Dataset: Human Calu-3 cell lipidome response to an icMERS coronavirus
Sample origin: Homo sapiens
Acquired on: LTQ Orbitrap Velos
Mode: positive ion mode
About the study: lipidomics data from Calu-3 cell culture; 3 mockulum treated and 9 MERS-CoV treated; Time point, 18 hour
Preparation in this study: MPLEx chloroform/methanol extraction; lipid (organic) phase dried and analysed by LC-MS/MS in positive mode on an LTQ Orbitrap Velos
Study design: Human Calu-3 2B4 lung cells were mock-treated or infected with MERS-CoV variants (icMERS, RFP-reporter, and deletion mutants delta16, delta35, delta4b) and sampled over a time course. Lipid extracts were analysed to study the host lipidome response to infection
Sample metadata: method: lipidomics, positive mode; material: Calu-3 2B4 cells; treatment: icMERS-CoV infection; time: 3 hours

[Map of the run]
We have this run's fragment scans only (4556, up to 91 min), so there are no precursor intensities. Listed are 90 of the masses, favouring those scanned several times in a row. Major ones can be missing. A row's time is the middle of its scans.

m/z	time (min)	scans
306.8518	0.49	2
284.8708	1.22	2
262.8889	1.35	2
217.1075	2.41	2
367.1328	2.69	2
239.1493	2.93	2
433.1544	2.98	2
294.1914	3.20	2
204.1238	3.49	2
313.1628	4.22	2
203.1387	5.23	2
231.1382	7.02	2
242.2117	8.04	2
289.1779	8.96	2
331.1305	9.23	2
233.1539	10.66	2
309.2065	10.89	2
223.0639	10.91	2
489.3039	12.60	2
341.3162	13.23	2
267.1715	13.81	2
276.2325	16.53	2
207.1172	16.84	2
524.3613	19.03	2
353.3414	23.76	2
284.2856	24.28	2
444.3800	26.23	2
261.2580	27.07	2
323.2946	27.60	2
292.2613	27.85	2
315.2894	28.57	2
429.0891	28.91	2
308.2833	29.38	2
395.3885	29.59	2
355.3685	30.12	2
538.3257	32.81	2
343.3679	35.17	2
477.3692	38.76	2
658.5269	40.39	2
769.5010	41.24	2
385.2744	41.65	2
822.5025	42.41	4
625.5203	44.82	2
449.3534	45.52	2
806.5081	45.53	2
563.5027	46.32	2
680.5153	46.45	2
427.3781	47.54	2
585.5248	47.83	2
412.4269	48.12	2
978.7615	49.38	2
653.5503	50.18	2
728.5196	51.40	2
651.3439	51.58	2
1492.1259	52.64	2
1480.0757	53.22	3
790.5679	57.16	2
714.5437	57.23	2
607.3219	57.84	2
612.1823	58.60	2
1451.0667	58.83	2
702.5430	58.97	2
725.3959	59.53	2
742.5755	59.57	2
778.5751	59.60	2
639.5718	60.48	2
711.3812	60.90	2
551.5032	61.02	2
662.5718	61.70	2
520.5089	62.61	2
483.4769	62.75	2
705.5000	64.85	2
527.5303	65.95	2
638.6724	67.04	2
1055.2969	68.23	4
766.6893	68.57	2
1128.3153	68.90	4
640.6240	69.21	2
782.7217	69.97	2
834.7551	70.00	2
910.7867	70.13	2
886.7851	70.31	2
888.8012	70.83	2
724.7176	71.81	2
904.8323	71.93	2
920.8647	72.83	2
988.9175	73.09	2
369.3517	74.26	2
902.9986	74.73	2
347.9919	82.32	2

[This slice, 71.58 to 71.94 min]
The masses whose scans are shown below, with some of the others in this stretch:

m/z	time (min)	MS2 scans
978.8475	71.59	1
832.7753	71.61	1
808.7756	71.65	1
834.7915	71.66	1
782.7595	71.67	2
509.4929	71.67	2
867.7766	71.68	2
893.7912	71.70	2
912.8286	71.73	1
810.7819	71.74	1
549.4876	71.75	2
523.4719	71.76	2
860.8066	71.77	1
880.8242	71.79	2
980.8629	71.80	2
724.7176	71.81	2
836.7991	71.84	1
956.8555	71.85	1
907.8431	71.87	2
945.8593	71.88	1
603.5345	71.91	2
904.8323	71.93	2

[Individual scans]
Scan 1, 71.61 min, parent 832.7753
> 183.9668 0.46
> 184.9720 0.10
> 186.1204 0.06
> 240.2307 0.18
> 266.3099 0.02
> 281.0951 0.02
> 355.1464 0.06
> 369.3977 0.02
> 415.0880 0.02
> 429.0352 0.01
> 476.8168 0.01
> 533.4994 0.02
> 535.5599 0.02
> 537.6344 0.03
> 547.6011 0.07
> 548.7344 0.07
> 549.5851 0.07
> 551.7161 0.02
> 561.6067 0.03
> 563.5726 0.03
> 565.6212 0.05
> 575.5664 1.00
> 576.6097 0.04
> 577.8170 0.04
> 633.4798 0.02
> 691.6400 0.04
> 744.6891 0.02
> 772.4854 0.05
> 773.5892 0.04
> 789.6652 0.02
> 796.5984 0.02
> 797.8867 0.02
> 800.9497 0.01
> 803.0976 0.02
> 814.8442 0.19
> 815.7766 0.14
Best ion formula, uncertain: C53H102NO5+. (p = 0.57).
Fragment ions:
576.6097: C39H78NO+
815.7766: C53H101NO4+•
Possible structures for C53H101NO5 [M+H]+ (probability):
CCCCCCCCCCC=CC(O)C(CO)NC(=O)CCCCCCCCCC=CCCCCCCCCOC(=O)CCCCCCCCCCCCCCCCC (0.05)
CCCCCCCCCCC=CC(O)C(CO)NC(=O)CCCCCCCCCC=CCCCCCCOC(=O)CCCCCCCCCCCCCCCCCCC (0.05)
CCCCCCCCCCC=CC(O)C(CO)NC(=O)CCCCCCCCCC=CCCCCCCCCCCCOC(=O)CCCCCCCCCCCCCC (0.04)
CCCCCCCCCCC=CC(O)C(CO)NC(=O)CCCCCCCCCC=CCCCCCCCCCCOC(=O)CCCCCCCCCCCCCCC (0.04)
CCCCCCCCCCC=CC(O)C(CO)NC(=O)CCCCCCCC=CCCCCCCCCCOC(=O)CCCCCCCCCCCCCCCCCC (0.04)
other (0.78)

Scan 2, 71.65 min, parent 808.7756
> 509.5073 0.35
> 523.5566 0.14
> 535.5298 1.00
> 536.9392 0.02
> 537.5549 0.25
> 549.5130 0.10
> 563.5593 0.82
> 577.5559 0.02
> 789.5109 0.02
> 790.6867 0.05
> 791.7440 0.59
Best ion formula, uncertain: C51H102NO5+. This scan alone may not settle the call.

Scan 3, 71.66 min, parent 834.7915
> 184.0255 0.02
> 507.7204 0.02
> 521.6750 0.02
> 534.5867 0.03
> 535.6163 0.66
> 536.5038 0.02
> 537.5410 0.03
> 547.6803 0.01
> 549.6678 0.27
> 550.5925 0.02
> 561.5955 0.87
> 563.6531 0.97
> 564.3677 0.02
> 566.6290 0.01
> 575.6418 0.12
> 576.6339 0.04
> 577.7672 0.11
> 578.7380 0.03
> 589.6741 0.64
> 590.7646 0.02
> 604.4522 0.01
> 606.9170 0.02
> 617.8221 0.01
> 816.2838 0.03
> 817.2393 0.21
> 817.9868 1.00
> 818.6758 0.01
Best ion formula, uncertain: C53H104NO5+.

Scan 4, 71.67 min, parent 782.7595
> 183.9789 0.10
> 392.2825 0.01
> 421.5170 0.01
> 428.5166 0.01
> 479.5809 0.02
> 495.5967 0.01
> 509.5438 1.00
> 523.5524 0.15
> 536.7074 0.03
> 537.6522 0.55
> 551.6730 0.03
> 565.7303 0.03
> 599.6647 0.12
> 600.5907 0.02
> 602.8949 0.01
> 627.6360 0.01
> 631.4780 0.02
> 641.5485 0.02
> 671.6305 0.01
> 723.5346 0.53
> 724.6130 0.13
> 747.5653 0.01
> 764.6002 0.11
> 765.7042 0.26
Best ion formula, uncertain: C49H100NO5+. This scan alone may not settle the call. Much of the strong signal is not assigned to this ion.

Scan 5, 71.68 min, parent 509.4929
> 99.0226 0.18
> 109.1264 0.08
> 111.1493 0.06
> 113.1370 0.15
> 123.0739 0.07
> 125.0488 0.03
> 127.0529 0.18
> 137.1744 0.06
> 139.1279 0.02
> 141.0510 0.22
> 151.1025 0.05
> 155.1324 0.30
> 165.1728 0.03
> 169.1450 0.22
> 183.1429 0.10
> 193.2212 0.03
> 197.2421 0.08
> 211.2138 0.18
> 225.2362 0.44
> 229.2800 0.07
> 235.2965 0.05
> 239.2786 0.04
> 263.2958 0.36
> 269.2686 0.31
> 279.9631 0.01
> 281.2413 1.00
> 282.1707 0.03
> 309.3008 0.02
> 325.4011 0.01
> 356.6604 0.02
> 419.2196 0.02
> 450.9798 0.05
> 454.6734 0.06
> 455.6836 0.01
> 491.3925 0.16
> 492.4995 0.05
Best ion formula, uncertain: C33H65O3+. This scan alone may not settle the call. Much of the strong signal is not assigned to this ion.

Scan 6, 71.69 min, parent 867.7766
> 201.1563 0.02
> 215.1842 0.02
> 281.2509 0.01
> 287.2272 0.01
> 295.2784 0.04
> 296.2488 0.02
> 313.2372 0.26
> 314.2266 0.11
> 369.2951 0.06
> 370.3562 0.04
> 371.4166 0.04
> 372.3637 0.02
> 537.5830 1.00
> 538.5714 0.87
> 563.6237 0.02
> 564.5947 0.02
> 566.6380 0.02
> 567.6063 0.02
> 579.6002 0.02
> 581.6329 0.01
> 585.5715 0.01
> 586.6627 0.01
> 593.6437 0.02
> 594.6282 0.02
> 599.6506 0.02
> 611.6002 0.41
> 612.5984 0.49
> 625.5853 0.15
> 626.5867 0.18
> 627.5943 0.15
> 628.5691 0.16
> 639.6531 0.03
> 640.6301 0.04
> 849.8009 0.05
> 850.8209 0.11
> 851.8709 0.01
Best ion formula, uncertain: C57H103O5+. This scan alone may not settle the call.

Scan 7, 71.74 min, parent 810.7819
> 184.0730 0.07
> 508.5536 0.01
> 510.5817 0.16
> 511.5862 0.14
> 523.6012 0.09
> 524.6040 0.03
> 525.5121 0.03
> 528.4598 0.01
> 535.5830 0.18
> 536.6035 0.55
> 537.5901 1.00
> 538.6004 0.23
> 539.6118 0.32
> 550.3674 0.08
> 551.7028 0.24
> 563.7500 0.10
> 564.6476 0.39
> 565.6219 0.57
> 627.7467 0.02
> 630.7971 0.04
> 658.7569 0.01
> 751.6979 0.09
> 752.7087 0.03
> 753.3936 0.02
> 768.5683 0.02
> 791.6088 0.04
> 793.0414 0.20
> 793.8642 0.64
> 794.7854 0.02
Best ion formula, uncertain: C51H102NO5+. The selected precursor is its M+2 isotope peak.

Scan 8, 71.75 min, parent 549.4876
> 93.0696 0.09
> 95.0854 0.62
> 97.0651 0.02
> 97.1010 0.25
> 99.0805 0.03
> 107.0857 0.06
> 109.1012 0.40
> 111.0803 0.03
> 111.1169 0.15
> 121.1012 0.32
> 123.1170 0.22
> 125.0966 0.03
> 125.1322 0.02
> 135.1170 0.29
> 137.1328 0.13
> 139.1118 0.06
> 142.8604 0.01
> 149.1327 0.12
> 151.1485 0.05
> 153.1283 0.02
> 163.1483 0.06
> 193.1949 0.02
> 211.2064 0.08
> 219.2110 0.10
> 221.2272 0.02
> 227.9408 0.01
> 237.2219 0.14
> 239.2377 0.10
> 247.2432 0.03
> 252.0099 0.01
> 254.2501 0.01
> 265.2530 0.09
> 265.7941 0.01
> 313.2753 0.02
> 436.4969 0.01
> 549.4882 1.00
Ion formula C35H65O4+; adduct and structure open. (p = 0.99).
Fragment ions:
93.0696: C7H9+
95.0854: C7H11+
97.1010: C7H13+
99.0805: C6H11O+
107.0857: C8H11+
109.1012: C8H13+
111.0803: C7H11O+
111.1169: C8H15+
121.1012: C9H13+
123.1170: C9H15+
125.0966: C8H13O+
135.1170: C10H15+
137.1328: C10H17+
139.1118: C9H15O+
149.1327: C11H17+
151.1485: C11H19+
163.1483: C12H19+
211.2064: C14H27O+
219.2110: C16H27+
237.2219: C16H29O+
239.2377: C16H31O+
247.2432: C18H31+
265.2530: C18H33O+
549.4882: C35H65O4+ precursor

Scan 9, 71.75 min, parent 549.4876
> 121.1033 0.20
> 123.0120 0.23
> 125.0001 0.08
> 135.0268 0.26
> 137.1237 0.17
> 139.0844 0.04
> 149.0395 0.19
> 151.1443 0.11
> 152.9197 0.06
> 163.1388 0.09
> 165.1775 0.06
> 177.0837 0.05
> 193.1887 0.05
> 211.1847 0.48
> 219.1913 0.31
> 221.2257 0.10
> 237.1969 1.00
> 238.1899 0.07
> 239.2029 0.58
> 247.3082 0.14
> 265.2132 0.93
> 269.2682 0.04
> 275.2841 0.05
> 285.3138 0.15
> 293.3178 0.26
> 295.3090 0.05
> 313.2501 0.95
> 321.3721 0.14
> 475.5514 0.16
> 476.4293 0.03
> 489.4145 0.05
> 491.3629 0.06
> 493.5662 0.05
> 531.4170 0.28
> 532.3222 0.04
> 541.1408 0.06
Ion formula C35H65O4+; adduct and structure open. This scan alone may not settle the call.

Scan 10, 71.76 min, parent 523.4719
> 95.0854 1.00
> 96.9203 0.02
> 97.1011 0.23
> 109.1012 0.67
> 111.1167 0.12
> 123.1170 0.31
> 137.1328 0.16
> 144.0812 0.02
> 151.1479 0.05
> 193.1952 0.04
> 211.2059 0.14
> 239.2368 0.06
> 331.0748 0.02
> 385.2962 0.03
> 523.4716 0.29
Ion formula C33H63O4+; adduct and structure open. (p = 0.96). Class: Glycerolipids.
Fragment ions:
95.0854: C7H11+
97.1011: C7H13+
109.1012: C8H13+
111.1167: C8H15+
123.1170: C9H15+
137.1328: C10H17+
151.1479: C11H19+
211.2059: C14H27O+
239.2368: C16H31O+
523.4716: C33H63O4+ precursor

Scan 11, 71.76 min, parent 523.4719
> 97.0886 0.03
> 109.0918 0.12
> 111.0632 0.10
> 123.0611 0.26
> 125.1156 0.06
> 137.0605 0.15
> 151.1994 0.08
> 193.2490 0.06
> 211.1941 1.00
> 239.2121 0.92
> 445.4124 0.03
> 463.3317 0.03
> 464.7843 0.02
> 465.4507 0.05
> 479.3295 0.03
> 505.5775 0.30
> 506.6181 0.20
Ion formula C33H63O4+; adduct and structure open. This scan alone may not settle the call.

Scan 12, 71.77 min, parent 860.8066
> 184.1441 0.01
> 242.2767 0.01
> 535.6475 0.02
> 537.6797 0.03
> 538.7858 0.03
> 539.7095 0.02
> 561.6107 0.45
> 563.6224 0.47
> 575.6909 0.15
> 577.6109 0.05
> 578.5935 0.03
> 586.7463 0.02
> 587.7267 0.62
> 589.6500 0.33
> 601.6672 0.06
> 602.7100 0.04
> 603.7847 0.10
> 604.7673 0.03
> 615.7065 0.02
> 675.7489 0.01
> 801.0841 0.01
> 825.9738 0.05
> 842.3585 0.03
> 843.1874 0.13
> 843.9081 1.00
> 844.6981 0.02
Best ion formula, uncertain: C55H106NO5+. This scan alone may not settle the call.

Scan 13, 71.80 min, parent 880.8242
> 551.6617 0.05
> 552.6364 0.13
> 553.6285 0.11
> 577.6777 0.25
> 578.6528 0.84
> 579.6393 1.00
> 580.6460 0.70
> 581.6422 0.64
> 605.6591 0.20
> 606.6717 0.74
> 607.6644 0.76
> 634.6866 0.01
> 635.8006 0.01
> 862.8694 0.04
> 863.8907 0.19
Best ion formula, uncertain: C55H108NO6+. The selected precursor is its M+2 isotope peak.

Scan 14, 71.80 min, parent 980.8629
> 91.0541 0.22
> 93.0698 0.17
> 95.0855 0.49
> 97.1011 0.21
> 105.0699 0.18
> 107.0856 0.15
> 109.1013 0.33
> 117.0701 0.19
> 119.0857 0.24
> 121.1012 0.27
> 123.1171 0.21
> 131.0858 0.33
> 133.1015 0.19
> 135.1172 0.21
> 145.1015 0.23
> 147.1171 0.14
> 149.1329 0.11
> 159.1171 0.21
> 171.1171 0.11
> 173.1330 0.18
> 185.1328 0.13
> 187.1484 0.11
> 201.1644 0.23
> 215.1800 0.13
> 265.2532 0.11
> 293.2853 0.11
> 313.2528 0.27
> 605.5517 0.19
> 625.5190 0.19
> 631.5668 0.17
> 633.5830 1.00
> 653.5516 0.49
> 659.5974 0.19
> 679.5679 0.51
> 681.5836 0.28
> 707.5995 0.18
[M+NH4]+ of TG 60:6, C63H110O6 (rule-based lipid annotation).
Fragment ions:
91.0541: C7H7+
93.0698: C7H9+
95.0855: C7H11+
97.1011: C7H13+
105.0699: C8H9+
107.0856: C8H11+
109.1013: C8H13+
117.0701: C9H9+
119.0857: C9H11+
121.1012: C9H13+
123.1171: C9H15+
131.0858: C10H11+
133.1015: C10H13+
135.1172: C10H15+
145.1015: C11H13+
147.1171: C11H15+
149.1329: C11H17+
159.1171: C12H15+
171.1171: C13H15+
173.1330: C13H17+
185.1328: C14H17+
187.1484: C14H19+
201.1644: C15H21+
215.1800: C16H23+
265.2532: C18H33O+
293.2853: C20H37O+
313.2528: C22H33O+
605.5517: C39H73O4+
625.5190: C41H69O4+
631.5668: C41H75O4+
633.5830: C41H77O4+
653.5516: C43H73O4+
659.5974: C43H79O4+
679.5679: C45H75O4+
681.5836: C45H77O4+
707.5995: C47H79O4+

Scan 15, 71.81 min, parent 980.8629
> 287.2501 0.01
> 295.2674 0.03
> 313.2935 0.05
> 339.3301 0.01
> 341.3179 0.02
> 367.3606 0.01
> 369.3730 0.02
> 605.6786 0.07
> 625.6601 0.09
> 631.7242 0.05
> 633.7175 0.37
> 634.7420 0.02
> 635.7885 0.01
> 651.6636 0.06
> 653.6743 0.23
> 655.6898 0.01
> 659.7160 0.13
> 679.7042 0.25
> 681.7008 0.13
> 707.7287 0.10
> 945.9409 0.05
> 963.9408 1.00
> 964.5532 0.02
Best ion formula, uncertain: C63H114NO6+.

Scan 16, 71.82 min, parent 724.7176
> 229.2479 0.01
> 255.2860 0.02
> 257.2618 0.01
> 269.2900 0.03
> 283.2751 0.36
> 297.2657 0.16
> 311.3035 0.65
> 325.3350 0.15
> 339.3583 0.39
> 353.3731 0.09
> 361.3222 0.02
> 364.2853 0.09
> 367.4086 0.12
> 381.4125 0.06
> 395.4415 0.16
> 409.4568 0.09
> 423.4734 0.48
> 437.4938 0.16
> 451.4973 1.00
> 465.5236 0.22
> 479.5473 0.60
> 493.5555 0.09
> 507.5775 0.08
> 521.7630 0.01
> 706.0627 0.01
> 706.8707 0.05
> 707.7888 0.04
Best ion formula, uncertain: C46H94NO4+. This scan alone may not settle the call. Much of the strong signal is not assigned to this ion.

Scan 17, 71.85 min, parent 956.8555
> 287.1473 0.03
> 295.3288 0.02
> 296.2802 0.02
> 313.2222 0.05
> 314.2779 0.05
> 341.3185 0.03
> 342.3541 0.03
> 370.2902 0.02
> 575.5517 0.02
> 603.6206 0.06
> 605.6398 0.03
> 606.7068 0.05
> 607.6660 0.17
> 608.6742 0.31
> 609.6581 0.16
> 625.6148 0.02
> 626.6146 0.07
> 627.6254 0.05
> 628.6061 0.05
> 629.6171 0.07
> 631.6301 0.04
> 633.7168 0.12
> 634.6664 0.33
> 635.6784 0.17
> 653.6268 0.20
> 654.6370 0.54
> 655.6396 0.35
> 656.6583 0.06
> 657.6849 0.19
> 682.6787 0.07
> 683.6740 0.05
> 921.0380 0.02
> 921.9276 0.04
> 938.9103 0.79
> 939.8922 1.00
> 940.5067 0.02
Best ion formula, uncertain: C61H112NO6+. The selected precursor is its M+2 isotope peak.

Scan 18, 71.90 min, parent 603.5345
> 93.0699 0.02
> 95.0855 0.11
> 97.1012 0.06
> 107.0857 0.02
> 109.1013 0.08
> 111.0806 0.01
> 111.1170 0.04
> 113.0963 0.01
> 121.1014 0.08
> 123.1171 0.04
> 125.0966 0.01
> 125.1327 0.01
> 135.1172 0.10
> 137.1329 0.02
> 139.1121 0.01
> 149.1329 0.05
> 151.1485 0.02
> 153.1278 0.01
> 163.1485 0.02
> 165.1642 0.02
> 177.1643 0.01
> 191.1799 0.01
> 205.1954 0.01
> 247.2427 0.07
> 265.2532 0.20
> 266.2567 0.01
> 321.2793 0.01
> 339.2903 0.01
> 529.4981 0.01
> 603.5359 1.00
Ion formula C39H71O4+; adduct and structure open. (p = 1.00). Class: Glycerolipids.
Fragment ions:
93.0699: C7H9+
95.0855: C7H11+
97.1012: C7H13+
107.0857: C8H11+
109.1013: C8H13+
111.0806: C7H11O+
111.1170: C8H15+
121.1014: C9H13+
123.1171: C9H15+
135.1172: C10H15+
137.1329: C10H17+
139.1121: C9H15O+
149.1329: C11H17+
151.1485: C11H19+
153.1278: C10H17O+
163.1485: C12H19+
165.1642: C12H21+
177.1643: C13H21+
247.2427: C18H31+
265.2532: C18H33O+
339.2903: C21H39O3+
603.5359: C39H71O4+ precursor

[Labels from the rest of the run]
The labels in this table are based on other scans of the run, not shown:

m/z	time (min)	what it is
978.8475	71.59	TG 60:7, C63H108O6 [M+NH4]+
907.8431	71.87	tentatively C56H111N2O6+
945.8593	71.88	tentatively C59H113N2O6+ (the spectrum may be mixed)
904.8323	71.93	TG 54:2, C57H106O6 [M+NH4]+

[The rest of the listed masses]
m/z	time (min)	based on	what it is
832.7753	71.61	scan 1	tentatively C53H102NO5+
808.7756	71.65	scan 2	tentatively C51H102NO5+
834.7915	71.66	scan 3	tentatively C53H104NO5+
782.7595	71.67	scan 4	tentatively C49H100NO5+ (the spectrum may be mixed)
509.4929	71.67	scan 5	tentatively C33H65O3+ (the spectrum may be mixed)
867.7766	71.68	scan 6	tentatively C57H103O5+
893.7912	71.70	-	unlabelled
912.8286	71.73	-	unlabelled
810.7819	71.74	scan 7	perhaps an isotope peak of C51H102NO5+
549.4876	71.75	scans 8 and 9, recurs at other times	C35H65O4+ (perhaps background, or a peak's tail)
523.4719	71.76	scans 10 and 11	C33H63O4+
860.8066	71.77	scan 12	tentatively C55H106NO5+
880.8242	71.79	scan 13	perhaps an isotope peak of C55H108NO6+
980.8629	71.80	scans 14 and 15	TG 60:6, C63H110O6 [M+NH4]+
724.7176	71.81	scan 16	tentatively C46H94NO4+ (the spectrum may be mixed)
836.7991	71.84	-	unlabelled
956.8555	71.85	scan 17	perhaps an isotope peak of C61H112NO6+
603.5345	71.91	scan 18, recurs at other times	C39H71O4+ (perhaps background, or a peak's tail)